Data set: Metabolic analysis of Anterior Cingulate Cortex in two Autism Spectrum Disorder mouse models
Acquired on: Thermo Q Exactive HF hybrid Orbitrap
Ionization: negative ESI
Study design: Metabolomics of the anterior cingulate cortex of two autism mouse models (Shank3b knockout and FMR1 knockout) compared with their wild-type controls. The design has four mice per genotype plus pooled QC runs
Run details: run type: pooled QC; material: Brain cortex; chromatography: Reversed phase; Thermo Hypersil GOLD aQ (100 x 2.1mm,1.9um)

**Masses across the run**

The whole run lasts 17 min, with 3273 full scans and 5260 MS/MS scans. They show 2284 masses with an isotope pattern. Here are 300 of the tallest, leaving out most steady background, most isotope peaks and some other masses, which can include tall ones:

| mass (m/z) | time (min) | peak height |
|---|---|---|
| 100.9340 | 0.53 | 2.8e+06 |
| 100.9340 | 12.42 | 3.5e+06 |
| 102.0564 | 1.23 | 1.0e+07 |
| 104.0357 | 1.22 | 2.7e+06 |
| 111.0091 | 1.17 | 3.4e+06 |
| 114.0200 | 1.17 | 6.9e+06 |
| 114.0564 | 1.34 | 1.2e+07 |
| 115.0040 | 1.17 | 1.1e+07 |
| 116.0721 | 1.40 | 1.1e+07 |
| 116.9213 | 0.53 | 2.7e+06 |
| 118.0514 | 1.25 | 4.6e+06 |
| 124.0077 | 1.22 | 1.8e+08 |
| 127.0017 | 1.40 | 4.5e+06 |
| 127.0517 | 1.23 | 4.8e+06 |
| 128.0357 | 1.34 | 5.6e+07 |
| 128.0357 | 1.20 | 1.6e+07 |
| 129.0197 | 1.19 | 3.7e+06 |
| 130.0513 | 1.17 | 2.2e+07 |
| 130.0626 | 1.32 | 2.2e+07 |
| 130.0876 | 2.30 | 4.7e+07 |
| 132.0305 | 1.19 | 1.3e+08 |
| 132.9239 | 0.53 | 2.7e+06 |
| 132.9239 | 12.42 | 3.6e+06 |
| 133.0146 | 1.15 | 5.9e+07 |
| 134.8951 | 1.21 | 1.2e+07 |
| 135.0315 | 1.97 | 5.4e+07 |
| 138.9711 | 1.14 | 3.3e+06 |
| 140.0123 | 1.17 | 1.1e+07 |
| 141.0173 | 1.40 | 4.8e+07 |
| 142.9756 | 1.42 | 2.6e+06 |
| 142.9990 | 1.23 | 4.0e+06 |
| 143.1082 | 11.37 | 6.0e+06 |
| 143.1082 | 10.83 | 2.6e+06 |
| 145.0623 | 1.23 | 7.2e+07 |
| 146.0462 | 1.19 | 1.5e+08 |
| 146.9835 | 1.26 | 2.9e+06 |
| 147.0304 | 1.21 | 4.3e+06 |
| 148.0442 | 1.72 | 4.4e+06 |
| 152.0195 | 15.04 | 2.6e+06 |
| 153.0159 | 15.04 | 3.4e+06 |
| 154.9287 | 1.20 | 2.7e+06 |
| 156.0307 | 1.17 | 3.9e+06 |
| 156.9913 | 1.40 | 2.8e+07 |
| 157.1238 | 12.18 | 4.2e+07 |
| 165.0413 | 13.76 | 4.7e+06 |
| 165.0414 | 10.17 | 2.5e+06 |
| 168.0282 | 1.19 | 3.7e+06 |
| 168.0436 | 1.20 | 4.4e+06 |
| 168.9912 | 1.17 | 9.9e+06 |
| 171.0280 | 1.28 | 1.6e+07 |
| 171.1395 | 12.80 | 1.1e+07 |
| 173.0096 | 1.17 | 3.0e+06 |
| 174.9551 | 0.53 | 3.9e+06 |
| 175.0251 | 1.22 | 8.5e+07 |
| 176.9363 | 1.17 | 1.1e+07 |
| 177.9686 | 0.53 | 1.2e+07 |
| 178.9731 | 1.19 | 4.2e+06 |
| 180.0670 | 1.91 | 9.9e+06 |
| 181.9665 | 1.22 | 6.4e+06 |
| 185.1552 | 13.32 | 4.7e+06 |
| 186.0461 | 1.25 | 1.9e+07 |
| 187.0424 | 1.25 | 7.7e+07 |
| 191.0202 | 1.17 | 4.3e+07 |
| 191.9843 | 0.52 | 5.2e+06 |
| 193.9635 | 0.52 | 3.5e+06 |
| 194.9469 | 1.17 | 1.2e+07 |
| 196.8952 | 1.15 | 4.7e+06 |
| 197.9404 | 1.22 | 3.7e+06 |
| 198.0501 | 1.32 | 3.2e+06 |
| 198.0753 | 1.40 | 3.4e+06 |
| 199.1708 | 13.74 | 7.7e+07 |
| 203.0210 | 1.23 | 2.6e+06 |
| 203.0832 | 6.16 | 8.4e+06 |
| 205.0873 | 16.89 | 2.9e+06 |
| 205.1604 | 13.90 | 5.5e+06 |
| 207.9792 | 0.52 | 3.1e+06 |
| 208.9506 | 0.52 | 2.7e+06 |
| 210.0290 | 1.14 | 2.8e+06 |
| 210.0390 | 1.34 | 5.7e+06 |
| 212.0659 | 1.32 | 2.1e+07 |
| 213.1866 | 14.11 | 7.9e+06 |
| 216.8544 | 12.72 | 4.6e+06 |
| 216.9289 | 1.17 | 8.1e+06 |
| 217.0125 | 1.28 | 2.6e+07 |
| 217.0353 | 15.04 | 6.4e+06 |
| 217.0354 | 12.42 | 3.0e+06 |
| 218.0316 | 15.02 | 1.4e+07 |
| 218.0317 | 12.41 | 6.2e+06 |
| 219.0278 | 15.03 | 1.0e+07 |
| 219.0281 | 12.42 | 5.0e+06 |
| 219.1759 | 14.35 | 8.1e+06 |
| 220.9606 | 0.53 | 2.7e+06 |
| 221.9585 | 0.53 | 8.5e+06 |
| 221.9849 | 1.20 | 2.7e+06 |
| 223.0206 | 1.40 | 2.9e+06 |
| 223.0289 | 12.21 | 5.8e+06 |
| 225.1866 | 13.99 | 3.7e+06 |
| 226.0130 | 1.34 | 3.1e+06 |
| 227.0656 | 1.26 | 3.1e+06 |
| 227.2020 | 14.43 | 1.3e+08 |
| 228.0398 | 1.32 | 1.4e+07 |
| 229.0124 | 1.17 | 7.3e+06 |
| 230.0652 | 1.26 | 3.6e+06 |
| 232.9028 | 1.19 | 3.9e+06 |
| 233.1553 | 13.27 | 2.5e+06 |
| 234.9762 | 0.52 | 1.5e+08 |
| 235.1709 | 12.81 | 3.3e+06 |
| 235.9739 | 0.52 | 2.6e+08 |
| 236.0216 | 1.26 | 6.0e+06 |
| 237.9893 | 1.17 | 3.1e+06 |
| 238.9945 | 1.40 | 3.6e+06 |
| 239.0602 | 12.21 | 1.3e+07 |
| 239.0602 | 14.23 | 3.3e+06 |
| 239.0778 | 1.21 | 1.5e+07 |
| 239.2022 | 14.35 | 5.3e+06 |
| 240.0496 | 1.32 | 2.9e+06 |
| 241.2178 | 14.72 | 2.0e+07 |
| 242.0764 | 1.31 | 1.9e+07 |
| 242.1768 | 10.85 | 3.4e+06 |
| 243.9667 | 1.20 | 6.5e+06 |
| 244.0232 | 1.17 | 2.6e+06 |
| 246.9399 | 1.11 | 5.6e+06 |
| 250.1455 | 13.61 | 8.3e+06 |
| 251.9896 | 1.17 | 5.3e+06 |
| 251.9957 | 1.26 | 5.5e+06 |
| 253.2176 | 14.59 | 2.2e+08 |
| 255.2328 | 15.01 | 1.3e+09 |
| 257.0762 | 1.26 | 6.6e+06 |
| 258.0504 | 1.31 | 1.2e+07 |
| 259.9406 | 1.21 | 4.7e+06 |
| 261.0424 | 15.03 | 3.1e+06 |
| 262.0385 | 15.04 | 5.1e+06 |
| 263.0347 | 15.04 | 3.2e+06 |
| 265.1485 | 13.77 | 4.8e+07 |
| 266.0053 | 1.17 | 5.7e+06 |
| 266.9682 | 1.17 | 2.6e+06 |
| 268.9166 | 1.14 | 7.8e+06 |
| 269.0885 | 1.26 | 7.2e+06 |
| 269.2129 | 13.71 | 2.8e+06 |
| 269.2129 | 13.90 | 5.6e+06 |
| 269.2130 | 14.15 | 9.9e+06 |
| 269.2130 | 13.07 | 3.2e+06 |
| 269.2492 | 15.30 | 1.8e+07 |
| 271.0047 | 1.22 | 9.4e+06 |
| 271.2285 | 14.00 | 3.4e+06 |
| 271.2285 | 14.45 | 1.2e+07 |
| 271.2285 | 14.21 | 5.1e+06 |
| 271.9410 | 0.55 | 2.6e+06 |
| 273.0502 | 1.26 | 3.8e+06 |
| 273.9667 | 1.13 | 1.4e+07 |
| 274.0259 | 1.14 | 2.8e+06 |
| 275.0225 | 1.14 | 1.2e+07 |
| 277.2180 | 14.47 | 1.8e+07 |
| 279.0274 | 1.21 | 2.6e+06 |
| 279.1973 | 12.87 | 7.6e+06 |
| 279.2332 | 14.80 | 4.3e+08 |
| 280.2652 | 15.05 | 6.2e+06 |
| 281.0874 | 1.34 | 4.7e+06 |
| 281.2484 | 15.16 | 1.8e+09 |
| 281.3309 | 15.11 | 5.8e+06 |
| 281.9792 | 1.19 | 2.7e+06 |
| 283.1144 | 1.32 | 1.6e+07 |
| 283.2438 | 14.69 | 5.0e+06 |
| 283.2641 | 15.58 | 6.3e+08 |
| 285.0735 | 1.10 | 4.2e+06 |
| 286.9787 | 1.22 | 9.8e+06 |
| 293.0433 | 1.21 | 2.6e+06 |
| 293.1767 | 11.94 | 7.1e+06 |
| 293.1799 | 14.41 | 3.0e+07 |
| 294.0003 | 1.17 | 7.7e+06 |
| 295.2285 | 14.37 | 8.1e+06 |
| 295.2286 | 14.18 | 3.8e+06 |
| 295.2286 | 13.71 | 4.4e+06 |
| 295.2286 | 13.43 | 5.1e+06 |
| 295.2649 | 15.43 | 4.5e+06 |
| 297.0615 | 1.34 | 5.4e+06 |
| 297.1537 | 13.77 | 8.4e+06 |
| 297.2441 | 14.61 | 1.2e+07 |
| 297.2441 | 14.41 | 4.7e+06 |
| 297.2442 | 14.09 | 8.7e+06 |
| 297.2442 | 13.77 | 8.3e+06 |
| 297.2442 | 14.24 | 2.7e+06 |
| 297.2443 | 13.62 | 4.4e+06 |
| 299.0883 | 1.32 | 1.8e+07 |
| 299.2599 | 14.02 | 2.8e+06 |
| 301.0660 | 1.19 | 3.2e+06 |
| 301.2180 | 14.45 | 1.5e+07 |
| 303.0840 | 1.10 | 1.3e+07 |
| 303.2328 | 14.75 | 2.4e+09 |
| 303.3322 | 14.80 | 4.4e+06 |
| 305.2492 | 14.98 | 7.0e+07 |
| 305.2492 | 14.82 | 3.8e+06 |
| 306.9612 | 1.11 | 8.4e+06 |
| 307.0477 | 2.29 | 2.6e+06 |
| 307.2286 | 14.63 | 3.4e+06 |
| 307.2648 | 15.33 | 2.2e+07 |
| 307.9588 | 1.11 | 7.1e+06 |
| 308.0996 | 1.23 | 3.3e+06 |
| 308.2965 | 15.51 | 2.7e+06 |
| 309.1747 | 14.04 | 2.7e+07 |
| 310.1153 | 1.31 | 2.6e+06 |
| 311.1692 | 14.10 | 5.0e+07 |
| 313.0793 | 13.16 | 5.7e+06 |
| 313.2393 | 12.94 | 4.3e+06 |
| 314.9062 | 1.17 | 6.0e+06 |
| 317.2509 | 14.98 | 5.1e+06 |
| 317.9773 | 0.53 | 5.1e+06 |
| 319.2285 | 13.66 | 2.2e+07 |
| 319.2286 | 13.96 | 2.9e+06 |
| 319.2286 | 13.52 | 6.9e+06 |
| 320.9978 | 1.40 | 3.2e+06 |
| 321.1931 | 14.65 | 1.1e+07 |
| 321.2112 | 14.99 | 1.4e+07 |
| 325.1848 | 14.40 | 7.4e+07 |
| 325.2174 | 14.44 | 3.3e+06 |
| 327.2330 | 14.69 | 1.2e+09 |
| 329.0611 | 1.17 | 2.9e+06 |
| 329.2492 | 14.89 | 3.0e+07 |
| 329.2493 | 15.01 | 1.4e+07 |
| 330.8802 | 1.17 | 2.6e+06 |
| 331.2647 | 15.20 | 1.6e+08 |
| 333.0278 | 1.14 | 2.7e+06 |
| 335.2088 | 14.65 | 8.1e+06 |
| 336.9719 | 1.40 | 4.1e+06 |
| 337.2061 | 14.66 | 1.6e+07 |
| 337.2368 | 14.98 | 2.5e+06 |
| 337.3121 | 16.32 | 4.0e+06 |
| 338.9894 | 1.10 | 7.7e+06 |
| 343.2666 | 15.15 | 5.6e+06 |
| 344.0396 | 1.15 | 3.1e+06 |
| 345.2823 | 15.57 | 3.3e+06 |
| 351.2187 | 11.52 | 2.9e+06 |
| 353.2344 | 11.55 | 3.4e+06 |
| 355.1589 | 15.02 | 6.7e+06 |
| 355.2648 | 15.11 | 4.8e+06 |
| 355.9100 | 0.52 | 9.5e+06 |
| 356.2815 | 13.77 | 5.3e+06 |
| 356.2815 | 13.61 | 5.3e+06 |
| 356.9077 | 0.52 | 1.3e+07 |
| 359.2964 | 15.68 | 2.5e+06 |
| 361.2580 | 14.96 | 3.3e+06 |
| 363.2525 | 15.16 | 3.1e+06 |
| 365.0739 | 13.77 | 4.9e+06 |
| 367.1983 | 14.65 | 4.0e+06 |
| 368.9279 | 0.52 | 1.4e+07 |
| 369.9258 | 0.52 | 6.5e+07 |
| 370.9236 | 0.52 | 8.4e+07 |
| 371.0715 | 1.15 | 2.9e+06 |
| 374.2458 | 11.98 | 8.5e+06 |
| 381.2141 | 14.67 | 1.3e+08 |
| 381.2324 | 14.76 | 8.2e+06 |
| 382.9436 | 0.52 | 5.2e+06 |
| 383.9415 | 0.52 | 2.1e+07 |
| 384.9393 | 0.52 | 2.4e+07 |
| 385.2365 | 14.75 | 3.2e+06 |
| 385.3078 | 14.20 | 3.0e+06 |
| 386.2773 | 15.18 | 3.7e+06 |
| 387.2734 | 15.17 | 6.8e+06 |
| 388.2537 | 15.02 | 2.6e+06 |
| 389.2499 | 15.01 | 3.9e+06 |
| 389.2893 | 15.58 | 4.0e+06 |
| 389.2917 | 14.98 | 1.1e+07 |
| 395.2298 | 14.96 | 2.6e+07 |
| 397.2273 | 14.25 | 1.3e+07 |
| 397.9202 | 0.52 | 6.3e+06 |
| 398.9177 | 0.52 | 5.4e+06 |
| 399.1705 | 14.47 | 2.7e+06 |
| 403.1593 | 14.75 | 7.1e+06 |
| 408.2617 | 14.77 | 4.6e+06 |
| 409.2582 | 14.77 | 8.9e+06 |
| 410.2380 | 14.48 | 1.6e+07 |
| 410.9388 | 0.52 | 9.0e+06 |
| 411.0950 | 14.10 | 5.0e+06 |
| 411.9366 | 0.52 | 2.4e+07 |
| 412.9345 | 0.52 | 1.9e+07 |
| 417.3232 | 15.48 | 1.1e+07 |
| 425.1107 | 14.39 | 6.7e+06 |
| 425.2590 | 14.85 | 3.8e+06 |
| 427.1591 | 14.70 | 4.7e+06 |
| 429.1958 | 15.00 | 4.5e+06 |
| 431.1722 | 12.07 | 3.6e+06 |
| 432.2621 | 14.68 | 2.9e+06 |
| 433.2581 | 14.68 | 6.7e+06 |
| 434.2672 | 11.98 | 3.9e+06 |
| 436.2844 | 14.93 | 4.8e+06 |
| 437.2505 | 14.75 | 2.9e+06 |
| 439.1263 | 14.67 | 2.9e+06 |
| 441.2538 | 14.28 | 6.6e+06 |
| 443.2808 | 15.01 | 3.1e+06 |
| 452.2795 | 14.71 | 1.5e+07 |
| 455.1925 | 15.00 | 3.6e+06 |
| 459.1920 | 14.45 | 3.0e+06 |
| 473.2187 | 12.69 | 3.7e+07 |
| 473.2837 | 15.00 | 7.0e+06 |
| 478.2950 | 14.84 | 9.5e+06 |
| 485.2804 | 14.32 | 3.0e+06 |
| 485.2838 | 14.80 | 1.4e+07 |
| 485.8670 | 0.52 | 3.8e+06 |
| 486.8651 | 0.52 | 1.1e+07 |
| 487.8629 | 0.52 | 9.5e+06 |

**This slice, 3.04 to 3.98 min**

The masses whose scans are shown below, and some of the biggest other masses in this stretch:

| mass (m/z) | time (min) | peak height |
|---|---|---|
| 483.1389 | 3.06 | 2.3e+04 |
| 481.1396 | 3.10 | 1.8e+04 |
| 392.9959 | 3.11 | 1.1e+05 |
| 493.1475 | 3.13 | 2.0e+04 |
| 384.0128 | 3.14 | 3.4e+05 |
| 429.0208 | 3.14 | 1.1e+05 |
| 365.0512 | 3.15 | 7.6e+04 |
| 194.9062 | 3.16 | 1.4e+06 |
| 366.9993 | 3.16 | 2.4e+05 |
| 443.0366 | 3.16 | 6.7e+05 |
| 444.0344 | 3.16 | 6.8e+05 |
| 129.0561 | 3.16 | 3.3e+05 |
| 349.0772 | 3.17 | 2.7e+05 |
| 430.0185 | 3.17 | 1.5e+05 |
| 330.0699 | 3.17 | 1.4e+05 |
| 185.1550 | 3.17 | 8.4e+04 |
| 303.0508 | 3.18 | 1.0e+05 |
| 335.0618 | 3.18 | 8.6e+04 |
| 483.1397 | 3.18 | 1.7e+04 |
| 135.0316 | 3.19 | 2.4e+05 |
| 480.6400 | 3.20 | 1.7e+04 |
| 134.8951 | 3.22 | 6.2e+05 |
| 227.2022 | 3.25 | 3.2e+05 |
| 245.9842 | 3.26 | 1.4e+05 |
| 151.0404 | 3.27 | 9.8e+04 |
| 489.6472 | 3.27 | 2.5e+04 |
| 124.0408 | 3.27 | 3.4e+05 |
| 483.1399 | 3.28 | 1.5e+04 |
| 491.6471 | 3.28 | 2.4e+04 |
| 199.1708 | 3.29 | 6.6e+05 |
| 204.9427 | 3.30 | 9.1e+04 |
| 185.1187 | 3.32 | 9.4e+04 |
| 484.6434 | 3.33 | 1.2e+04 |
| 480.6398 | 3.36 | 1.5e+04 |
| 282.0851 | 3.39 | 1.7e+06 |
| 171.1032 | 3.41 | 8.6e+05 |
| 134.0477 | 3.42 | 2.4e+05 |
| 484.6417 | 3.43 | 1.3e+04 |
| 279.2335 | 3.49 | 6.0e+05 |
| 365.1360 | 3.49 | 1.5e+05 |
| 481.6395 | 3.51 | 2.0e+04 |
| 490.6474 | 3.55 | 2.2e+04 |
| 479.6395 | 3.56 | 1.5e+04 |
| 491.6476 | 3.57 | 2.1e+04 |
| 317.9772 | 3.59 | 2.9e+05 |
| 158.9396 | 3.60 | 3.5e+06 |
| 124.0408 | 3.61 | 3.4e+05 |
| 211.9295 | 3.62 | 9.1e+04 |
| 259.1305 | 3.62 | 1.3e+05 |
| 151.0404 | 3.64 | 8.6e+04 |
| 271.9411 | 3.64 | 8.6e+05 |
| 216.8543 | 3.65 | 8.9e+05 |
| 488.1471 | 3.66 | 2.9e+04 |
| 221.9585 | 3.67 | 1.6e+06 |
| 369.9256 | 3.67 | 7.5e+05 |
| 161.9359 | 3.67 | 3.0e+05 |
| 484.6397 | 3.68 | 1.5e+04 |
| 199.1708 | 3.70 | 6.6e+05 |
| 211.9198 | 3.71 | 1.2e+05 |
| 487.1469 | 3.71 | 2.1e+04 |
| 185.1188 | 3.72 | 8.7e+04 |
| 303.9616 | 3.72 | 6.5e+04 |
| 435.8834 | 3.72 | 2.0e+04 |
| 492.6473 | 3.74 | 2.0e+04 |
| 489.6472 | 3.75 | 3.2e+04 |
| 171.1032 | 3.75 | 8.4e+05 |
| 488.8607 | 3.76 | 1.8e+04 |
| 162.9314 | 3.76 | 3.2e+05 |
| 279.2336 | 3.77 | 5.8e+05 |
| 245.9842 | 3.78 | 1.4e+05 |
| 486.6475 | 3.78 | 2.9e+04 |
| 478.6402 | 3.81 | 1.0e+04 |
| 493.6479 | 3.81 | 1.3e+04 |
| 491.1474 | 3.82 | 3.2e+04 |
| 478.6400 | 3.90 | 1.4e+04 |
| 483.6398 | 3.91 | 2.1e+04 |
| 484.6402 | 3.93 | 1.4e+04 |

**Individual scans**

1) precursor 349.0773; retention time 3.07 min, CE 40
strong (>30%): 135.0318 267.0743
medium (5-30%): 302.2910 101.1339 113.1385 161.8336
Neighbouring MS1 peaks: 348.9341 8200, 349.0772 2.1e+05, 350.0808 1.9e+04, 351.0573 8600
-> Formula: undetermined. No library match.

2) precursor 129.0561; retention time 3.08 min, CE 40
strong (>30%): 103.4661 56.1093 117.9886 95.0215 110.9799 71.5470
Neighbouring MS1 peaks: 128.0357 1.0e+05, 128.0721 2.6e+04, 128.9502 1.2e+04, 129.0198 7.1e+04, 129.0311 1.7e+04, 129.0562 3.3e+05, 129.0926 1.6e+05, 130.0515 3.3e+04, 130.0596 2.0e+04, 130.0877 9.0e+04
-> Best ion formula, uncertain: C6H9O3-. Some main peaks are unassigned, so the spectrum may be mixed.

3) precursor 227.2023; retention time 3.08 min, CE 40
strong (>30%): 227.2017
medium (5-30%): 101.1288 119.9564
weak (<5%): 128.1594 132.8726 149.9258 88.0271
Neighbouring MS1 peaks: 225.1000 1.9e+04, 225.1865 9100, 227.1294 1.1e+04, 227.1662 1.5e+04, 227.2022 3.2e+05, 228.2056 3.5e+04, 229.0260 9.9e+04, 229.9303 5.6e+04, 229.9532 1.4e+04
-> Best ion formula, uncertain: C14H27O2-.

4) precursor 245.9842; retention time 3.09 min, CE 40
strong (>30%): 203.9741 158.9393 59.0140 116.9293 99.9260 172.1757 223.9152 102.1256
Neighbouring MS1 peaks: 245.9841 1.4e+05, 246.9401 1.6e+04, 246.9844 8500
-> Reads as inorganic or metal-containing ion.

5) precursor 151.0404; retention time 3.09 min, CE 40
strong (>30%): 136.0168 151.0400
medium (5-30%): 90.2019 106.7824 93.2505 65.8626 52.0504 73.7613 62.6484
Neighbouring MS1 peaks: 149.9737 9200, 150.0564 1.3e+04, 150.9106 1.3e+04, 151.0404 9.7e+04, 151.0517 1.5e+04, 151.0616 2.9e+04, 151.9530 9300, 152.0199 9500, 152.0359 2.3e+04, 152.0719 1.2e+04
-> C8H7O3-; most likely C8H8O3 as [M-H]-. No structure assigned. This scan alone may not settle the call.
Chance of each structure for C8H8O3 [M-H]-:
Methyl salicylate, COC(=O)c1ccccc1O (6%)
Vanillin, COc1cc(C=O)ccc1O (6%)
2-hydroxy-4-methoxybenzaldehyde, COc1ccc(C=O)c(O)c1 (4%)
not listed (84%)
Peak formulas, by exact mass:
136.0168 C7H4O3-•
151.0400 precursor

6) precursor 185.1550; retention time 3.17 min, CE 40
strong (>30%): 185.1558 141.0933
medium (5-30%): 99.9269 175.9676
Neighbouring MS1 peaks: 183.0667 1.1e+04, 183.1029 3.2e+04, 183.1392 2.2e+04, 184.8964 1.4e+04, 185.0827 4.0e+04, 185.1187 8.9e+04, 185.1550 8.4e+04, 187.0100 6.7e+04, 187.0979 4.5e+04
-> Best ion formula, uncertain: C11H21O2-. The spectrum may be mixed.

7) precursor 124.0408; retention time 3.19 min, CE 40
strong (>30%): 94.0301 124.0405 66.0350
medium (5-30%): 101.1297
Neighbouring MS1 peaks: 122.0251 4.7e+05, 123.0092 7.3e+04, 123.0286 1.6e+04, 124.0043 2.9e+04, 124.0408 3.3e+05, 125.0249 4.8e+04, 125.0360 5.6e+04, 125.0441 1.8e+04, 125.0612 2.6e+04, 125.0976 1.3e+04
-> C6H6NO2-; most likely C6H7NO2 as [M-H]-. No structure assigned. Likely class: Organooxygen compounds.
Chance of each structure for C6H7NO2 [M-H]-:
5-(hydroxymethyl)-1H-pyrrole-2-carbaldehyde, O=Cc1ccc(CO)[nH]1 (14%)
4-(hydroxymethyl)-1H-pyrrole-2-carbaldehyde, O=Cc1cc(CO)c[nH]1 (14%)
3-(hydroxymethyl)-1H-pyrrole-2-carbaldehyde, O=Cc1[nH]ccc1CO (6%)
not listed (66%)
Peak formulas, by exact mass:
66.0350 C4H4N- loss of C2H2O2
94.0301 C5H4NO- loss of CH2O
124.0405 precursor

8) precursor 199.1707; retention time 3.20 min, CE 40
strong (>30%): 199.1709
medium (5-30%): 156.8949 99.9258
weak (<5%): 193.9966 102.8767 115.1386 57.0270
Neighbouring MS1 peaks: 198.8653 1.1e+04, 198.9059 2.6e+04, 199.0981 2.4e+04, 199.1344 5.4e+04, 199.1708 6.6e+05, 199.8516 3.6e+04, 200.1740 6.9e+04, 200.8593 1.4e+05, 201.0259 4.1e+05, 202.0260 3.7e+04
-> Best ion formula, uncertain: C12H23O2-.

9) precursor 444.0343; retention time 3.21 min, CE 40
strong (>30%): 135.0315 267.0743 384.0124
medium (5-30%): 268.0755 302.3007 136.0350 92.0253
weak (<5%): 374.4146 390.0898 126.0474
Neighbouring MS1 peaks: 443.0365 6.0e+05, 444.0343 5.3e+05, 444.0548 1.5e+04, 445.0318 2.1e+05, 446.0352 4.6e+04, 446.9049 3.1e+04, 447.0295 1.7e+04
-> Precursor loses C2H4O2 to 384.0124. Formula: undetermined. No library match.

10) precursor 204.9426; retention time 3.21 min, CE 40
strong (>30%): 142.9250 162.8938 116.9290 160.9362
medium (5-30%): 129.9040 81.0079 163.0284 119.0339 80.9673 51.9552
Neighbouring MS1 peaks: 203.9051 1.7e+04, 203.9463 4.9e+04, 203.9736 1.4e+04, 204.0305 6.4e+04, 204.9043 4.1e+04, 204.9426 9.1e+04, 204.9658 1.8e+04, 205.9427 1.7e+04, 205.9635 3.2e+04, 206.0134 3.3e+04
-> Reads as inorganic or metal-containing ion.

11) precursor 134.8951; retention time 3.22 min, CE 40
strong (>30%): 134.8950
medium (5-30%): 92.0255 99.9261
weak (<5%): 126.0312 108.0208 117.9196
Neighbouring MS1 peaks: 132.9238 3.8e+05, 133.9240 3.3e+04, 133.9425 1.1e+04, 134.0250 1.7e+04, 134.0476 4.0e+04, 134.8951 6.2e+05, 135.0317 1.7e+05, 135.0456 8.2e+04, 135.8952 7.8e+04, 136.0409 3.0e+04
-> Reads as inorganic or metal-containing ion. This scan alone may not settle the call.

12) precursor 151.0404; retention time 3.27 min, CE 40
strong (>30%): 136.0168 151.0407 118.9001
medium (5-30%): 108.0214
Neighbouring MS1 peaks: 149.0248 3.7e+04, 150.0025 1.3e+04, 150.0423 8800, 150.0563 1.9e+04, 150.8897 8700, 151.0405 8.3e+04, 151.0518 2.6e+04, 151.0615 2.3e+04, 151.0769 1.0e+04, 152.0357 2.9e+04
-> C8H7O3-; most likely C8H8O3 as [M-H]-. No structure assigned.
Chance of each structure for C8H8O3 [M-H]-:
Methyl salicylate, COC(=O)c1ccccc1O (7%)
Vanillin, COc1cc(C=O)ccc1O (6%)
2-hydroxy-4-methoxybenzaldehyde, COc1ccc(C=O)c(O)c1 (5%)
not listed (82%)
Peak formulas, by exact mass:
108.0214 C6H4O2-•
136.0168 C7H4O3-•
151.0407 precursor

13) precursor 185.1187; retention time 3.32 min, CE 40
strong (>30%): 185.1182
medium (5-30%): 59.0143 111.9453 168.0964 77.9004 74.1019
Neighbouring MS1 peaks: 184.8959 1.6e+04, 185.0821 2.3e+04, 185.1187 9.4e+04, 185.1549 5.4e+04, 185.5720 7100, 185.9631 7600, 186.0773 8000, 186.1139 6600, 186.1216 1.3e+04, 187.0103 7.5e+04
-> C10H17O3-; most likely C10H18O3 as [M-H]-. No structure assigned. The spectrum may be mixed.

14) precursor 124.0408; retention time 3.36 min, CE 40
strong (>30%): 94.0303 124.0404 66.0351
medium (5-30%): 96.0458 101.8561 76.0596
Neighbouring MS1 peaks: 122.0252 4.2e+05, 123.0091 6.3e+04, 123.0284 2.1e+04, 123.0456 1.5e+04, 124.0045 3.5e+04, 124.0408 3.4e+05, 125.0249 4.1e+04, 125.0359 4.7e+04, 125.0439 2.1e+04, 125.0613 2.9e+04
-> C6H6NO2-; most likely C6H7NO2 as [M-H]-. No structure assigned. Likely class: Organooxygen compounds.
Chance of each structure for C6H7NO2 [M-H]-:
5-(hydroxymethyl)-1H-pyrrole-2-carbaldehyde, O=Cc1ccc(CO)[nH]1 (24%)
4-(hydroxymethyl)-1H-pyrrole-2-carbaldehyde, O=Cc1cc(CO)c[nH]1 (13%)
3-(hydroxymethyl)-1H-pyrrole-2-carbaldehyde, O=Cc1[nH]ccc1CO (9%)
not listed (54%)
Peak formulas, by exact mass:
66.0351 C4H4N- loss of C2H2O2
94.0303 C5H4NO- loss of CH2O
96.0458 C5H6NO- loss of CO
124.0404 precursor

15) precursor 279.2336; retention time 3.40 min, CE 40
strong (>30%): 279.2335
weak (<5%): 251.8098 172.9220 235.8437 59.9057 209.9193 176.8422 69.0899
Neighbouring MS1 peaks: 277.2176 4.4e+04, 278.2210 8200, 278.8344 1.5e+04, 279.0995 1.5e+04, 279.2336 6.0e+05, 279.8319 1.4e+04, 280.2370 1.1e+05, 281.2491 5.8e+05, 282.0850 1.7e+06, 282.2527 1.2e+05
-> Best ion formula, uncertain: C18H31O2-.

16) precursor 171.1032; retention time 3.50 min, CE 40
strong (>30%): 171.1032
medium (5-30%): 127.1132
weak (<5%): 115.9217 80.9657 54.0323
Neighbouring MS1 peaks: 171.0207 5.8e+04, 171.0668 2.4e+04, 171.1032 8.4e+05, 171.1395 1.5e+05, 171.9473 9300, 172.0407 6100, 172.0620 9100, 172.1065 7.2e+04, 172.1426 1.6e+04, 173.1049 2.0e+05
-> The ion is C9H15O3-.
Peak formulas, by exact mass:
127.1132 C8H15O- loss of CO2
171.1032 precursor

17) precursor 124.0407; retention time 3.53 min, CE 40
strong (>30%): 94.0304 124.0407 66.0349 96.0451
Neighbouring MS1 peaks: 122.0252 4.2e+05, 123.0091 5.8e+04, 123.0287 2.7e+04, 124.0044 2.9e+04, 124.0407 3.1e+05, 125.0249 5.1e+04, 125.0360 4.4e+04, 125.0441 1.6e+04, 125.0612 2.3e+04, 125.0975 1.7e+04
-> C6H6NO2-; most likely C6H7NO2 as [M-H]-. No structure assigned.
Chance of each structure for C6H7NO2 [M-H]-:
5-(hydroxymethyl)-1H-pyrrole-2-carbaldehyde, O=Cc1ccc(CO)[nH]1 (24%)
4-(hydroxymethyl)-1H-pyrrole-2-carbaldehyde, O=Cc1cc(CO)c[nH]1 (13%)
3-(hydroxymethyl)-1H-pyrrole-2-carbaldehyde, O=Cc1[nH]ccc1CO (9%)
not listed (54%)
Peak formulas, by exact mass:
66.0349 C4H4N- loss of C2H2O2
94.0304 C5H4NO- loss of CH2O
96.0451 C5H6NO- loss of CO
124.0407 precursor

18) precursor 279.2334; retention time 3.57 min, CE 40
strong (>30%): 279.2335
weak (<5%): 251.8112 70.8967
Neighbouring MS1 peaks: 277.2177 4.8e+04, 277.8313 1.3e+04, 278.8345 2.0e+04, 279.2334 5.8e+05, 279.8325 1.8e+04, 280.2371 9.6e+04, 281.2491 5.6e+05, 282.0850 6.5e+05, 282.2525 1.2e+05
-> Best ion formula, uncertain: C18H31O2-. This scan alone may not settle the call.

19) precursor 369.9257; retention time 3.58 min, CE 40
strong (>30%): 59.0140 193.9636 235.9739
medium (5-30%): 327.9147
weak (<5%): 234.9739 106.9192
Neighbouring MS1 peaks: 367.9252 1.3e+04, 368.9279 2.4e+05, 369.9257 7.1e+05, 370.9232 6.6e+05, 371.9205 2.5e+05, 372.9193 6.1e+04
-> Reads as inorganic or metal-containing ion.

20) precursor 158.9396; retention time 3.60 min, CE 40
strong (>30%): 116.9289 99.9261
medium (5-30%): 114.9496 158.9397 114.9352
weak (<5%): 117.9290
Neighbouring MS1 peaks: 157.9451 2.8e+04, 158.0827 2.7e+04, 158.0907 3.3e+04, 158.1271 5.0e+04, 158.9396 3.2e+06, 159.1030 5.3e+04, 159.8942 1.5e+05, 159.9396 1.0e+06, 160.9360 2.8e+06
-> Reads as inorganic or metal-containing ion.

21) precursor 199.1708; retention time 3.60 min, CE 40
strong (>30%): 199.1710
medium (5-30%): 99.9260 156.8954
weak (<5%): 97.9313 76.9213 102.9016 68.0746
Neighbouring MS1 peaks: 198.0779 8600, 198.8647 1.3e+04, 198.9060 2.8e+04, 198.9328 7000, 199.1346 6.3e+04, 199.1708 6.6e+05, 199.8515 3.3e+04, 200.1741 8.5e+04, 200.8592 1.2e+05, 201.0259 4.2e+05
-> Best ion formula, uncertain: C12H23O2-.

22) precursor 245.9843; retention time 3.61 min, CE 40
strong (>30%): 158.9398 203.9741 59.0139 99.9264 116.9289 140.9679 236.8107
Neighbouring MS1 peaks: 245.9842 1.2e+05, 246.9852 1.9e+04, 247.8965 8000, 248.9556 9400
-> Reads as inorganic or metal-containing ion.

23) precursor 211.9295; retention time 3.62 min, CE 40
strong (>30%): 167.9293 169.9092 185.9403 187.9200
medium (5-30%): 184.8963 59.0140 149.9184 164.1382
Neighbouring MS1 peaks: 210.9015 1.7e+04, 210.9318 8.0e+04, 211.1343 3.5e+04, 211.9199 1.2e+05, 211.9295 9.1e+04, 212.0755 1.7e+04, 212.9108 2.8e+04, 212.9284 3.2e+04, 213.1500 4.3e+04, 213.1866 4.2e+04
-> Reads as inorganic or metal-containing ion. The spectrum may be mixed.

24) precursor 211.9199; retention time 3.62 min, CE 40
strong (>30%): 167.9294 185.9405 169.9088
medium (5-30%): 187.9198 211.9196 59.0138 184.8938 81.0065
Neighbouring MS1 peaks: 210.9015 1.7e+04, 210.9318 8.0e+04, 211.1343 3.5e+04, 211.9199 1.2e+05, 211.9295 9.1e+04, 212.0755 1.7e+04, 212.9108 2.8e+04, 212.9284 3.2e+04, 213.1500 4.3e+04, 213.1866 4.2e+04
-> Reads as inorganic or metal-containing ion.

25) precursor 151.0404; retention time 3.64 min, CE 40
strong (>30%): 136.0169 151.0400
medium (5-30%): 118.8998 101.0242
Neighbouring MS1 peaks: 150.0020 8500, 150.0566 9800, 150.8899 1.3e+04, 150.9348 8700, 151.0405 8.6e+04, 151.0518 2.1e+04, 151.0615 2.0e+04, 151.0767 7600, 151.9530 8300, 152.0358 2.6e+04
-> C8H7O3-; most likely C8H8O3 as [M-H]-. No structure assigned.
Chance of each structure for C8H8O3 [M-H]-:
Methyl salicylate, COC(=O)c1ccccc1O (8%)
Vanillin, COc1cc(C=O)ccc1O (7%)
2-hydroxy-4-methoxybenzaldehyde, COc1ccc(C=O)c(O)c1 (6%)
not listed (79%)
Peak formulas, by exact mass:
101.0242 C4H5O3- loss of C4H2
136.0169 C7H4O3-•
151.0400 precursor

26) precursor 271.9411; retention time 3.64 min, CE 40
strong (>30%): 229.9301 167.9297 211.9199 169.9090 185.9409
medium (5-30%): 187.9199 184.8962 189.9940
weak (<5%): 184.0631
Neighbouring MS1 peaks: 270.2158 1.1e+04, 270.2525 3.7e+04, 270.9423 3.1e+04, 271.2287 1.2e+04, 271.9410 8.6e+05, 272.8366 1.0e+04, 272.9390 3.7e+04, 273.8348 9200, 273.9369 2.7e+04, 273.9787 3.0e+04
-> Reads as inorganic or metal-containing ion.

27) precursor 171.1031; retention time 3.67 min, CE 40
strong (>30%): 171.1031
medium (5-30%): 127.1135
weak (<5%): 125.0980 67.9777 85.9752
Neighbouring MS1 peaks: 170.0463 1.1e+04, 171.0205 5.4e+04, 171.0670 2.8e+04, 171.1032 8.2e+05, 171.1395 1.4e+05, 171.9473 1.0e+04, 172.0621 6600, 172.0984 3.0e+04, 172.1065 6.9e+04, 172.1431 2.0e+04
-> The ion is C9H15O3-.
Peak formulas, by exact mass:
125.0980 C8H13O- loss of CH2O2
127.1135 C8H15O- loss of CO2
171.1031 precursor

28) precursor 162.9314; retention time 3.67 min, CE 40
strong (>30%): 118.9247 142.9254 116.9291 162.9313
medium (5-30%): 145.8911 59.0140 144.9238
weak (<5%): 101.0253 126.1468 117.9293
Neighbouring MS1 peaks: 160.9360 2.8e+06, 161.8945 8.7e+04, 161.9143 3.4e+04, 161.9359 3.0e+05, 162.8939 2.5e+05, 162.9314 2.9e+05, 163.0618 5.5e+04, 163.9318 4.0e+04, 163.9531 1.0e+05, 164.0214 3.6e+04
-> Reads as inorganic or metal-containing ion. The spectrum may be mixed.

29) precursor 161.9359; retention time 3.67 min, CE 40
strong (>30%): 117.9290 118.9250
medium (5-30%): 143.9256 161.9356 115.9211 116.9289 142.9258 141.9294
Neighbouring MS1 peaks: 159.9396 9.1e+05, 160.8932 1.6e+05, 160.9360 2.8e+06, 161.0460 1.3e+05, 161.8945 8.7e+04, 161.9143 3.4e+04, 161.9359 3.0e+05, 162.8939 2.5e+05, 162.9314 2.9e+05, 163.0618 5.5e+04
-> Reads as inorganic or metal-containing ion.

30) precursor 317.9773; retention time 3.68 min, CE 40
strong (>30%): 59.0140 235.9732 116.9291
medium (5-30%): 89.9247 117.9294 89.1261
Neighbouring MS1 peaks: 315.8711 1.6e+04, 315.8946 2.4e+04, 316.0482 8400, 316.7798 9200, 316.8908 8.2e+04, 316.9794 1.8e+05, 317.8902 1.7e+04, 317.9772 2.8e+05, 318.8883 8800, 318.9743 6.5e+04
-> Reads as inorganic or metal-containing ion.

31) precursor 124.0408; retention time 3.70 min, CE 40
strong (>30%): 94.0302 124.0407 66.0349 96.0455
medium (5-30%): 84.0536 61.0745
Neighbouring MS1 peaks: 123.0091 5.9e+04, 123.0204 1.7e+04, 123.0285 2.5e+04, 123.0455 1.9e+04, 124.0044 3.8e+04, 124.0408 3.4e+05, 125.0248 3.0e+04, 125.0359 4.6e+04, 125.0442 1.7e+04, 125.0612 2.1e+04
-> C6H6NO2-; most likely C6H7NO2 as [M-H]-. No structure assigned.
Peak formulas, by exact mass:
66.0349 C4H4N- loss of C2H2O2
94.0302 C5H4NO- loss of CH2O
96.0455 C5H6NO- loss of CO
124.0407 precursor

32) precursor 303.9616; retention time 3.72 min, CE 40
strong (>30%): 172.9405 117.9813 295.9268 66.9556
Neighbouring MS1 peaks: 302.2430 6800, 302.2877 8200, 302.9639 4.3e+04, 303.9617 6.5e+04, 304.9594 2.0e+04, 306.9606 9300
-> Reads as inorganic or metal-containing ion.

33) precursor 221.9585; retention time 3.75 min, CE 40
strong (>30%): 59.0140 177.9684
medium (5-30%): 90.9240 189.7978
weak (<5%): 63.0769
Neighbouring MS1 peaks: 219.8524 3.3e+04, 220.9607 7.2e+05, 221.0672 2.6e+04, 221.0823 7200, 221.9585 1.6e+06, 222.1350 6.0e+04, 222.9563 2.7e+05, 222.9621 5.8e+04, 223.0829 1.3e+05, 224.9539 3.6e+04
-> Precursor loses CO2 to 177.9684. Formula: undetermined. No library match.

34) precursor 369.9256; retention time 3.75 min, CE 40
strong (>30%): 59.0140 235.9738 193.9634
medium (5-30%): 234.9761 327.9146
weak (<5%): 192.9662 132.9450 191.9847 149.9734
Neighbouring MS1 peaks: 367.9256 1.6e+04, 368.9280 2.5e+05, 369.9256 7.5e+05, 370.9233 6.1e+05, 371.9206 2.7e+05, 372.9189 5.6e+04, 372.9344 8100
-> Reads as inorganic or metal-containing ion.

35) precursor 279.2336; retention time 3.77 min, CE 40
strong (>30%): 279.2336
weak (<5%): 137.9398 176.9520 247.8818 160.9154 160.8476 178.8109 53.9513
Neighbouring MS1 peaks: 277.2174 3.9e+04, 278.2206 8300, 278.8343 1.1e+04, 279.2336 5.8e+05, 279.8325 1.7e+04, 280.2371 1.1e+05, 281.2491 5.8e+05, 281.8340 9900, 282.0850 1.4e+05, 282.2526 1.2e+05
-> Best ion formula, uncertain: C18H31O2-.

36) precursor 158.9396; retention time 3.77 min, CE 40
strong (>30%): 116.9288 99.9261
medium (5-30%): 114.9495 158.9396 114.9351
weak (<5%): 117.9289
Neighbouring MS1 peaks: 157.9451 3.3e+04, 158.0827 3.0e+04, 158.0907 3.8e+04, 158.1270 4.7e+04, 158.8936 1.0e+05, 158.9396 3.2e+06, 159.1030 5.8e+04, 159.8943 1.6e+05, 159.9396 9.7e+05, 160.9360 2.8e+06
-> Reads as inorganic or metal-containing ion.

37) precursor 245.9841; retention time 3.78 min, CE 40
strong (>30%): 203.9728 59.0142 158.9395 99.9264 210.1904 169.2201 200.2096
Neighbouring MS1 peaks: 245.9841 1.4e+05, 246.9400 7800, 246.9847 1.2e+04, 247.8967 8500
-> Reads as inorganic or metal-containing ion.

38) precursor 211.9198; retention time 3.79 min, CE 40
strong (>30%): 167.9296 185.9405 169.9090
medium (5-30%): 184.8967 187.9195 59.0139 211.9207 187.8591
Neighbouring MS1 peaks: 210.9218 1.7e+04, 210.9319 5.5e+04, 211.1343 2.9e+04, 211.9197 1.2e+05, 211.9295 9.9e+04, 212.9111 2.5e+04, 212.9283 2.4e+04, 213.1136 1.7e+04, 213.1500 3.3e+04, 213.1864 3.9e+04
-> Reads as inorganic or metal-containing ion. The spectrum may be mixed.

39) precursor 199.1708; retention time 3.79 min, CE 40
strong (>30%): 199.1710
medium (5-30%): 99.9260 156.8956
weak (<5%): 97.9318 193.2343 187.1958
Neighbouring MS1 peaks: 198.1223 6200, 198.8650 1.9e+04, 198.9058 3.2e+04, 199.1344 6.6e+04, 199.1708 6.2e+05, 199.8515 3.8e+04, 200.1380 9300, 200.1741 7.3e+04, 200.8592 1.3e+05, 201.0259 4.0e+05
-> Best ion formula, uncertain: C12H23O2-.

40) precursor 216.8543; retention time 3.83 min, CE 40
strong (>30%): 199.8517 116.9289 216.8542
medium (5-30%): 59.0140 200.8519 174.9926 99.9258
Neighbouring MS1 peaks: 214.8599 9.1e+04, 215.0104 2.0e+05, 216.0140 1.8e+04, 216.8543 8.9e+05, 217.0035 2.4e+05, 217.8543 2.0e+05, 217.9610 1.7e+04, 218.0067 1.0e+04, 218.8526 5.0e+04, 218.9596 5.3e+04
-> Reads as inorganic or metal-containing ion.

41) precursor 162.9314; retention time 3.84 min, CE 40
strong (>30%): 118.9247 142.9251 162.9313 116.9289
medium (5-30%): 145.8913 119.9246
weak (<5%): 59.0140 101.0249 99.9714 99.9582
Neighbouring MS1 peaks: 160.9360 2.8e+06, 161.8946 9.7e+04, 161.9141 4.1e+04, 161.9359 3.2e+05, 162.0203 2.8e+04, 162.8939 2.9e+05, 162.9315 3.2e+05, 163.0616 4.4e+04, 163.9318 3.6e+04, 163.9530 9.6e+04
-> Reads as inorganic or metal-containing ion. The spectrum may be mixed.

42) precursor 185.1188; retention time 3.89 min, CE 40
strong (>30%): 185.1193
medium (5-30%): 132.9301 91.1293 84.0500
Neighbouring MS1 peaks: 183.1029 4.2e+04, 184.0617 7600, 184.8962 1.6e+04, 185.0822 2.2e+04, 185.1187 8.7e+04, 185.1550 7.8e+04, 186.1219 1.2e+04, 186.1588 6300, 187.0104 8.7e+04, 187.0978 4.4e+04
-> The ion is C10H17O3-. The spectrum may be mixed.

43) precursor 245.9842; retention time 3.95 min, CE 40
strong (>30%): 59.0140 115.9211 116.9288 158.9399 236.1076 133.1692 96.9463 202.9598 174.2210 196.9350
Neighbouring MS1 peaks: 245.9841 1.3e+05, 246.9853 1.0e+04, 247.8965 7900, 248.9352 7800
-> Reads as inorganic or metal-containing ion. This scan alone may not settle the call.

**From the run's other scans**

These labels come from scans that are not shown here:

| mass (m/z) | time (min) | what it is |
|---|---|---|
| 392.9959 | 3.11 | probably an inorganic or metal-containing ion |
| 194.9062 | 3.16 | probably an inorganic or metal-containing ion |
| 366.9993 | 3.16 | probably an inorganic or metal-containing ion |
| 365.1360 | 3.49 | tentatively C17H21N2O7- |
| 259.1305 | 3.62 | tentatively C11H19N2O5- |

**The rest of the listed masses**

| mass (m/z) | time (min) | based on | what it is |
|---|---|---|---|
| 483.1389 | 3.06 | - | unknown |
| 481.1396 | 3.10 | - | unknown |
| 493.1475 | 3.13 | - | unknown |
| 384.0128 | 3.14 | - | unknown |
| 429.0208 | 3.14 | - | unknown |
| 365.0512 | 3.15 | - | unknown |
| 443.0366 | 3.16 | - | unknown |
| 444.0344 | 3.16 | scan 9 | unknown |
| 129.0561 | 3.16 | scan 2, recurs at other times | tentatively C6H9O3- (the spectrum may be mixed) (perhaps background, or a peak's tail) |
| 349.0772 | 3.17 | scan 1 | unknown |
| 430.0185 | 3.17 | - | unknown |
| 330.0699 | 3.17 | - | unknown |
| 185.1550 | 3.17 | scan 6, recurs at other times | tentatively C11H21O2- (the spectrum may be mixed) (perhaps background, or a peak's tail) |
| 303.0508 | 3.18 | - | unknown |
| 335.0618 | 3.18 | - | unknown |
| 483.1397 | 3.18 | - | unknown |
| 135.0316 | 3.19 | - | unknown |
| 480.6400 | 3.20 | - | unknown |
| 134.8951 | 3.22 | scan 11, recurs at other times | probably an inorganic or metal-containing ion (perhaps background, or a peak's tail) |
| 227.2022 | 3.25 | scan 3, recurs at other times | tentatively C14H27O2- (perhaps background, or a peak's tail) |
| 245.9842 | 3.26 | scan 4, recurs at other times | probably an inorganic or metal-containing ion (perhaps background, or a peak's tail) |
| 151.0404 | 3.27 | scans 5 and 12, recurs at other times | probably C8H8O3 [M-H]- (perhaps background, or a peak's tail) |
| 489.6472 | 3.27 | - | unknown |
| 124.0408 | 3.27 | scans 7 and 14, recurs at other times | probably C6H7NO2 [M-H]- (perhaps background, or a peak's tail) |
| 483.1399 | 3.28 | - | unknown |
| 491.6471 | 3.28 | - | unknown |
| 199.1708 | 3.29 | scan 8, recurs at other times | tentatively C12H23O2- (perhaps background, or a peak's tail) |
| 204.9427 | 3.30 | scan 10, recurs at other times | probably an inorganic or metal-containing ion (perhaps background, or a peak's tail) |
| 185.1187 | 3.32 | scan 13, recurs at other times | probably C10H18O3 [M-H]- (the spectrum may be mixed) (perhaps background, or a peak's tail) |
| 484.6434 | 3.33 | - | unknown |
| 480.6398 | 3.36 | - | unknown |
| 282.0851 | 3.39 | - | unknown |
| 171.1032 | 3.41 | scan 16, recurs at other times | C9H15O3- (perhaps background, or a peak's tail) |
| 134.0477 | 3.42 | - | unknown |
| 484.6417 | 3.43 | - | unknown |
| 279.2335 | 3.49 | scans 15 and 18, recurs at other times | tentatively C18H31O2- (perhaps background, or a peak's tail) |
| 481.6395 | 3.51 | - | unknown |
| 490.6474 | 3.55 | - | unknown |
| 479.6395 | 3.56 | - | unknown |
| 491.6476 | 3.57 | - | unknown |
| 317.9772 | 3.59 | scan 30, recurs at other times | probably an inorganic or metal-containing ion (perhaps background, or a peak's tail) |
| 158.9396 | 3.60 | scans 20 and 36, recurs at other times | probably an inorganic or metal-containing ion (perhaps background, or a peak's tail) |
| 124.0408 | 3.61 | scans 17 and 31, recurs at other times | probably C6H7NO2 [M-H]- (perhaps background, or a peak's tail) |
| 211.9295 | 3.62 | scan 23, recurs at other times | probably an inorganic or metal-containing ion (perhaps background, or a peak's tail) |
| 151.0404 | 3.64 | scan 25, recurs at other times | probably C8H8O3 [M-H]- (perhaps background, or a peak's tail) |
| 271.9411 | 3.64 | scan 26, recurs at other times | probably an inorganic or metal-containing ion (perhaps background, or a peak's tail) |
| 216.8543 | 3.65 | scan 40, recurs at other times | probably an inorganic or metal-containing ion (perhaps background, or a peak's tail) |
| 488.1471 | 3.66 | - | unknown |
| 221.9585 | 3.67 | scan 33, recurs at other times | unknown (perhaps background, or a peak's tail) |
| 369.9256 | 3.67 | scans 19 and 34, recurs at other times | probably an inorganic or metal-containing ion (perhaps background, or a peak's tail) |
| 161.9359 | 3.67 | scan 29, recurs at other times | probably an inorganic or metal-containing ion (perhaps background, or a peak's tail) |
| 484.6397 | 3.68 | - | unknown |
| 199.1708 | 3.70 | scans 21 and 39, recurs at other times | tentatively C12H23O2- (perhaps background, or a peak's tail) |
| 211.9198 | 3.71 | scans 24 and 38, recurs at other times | probably an inorganic or metal-containing ion (perhaps background, or a peak's tail) |
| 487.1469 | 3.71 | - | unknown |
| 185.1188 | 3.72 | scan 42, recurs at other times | probably C10H17O3- (the spectrum may be mixed) (perhaps background, or a peak's tail) |
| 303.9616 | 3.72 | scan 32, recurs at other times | probably an inorganic or metal-containing ion (perhaps background, or a peak's tail) |
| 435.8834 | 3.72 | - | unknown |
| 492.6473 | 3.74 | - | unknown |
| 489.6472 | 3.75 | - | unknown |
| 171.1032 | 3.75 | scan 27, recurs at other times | C9H15O3- (perhaps background, or a peak's tail) |
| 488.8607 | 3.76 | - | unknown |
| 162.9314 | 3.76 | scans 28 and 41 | probably an inorganic or metal-containing ion |
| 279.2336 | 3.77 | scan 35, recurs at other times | tentatively C18H31O2- (perhaps background, or a peak's tail) |
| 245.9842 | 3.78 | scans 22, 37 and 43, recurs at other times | probably an inorganic or metal-containing ion (perhaps background, or a peak's tail) |
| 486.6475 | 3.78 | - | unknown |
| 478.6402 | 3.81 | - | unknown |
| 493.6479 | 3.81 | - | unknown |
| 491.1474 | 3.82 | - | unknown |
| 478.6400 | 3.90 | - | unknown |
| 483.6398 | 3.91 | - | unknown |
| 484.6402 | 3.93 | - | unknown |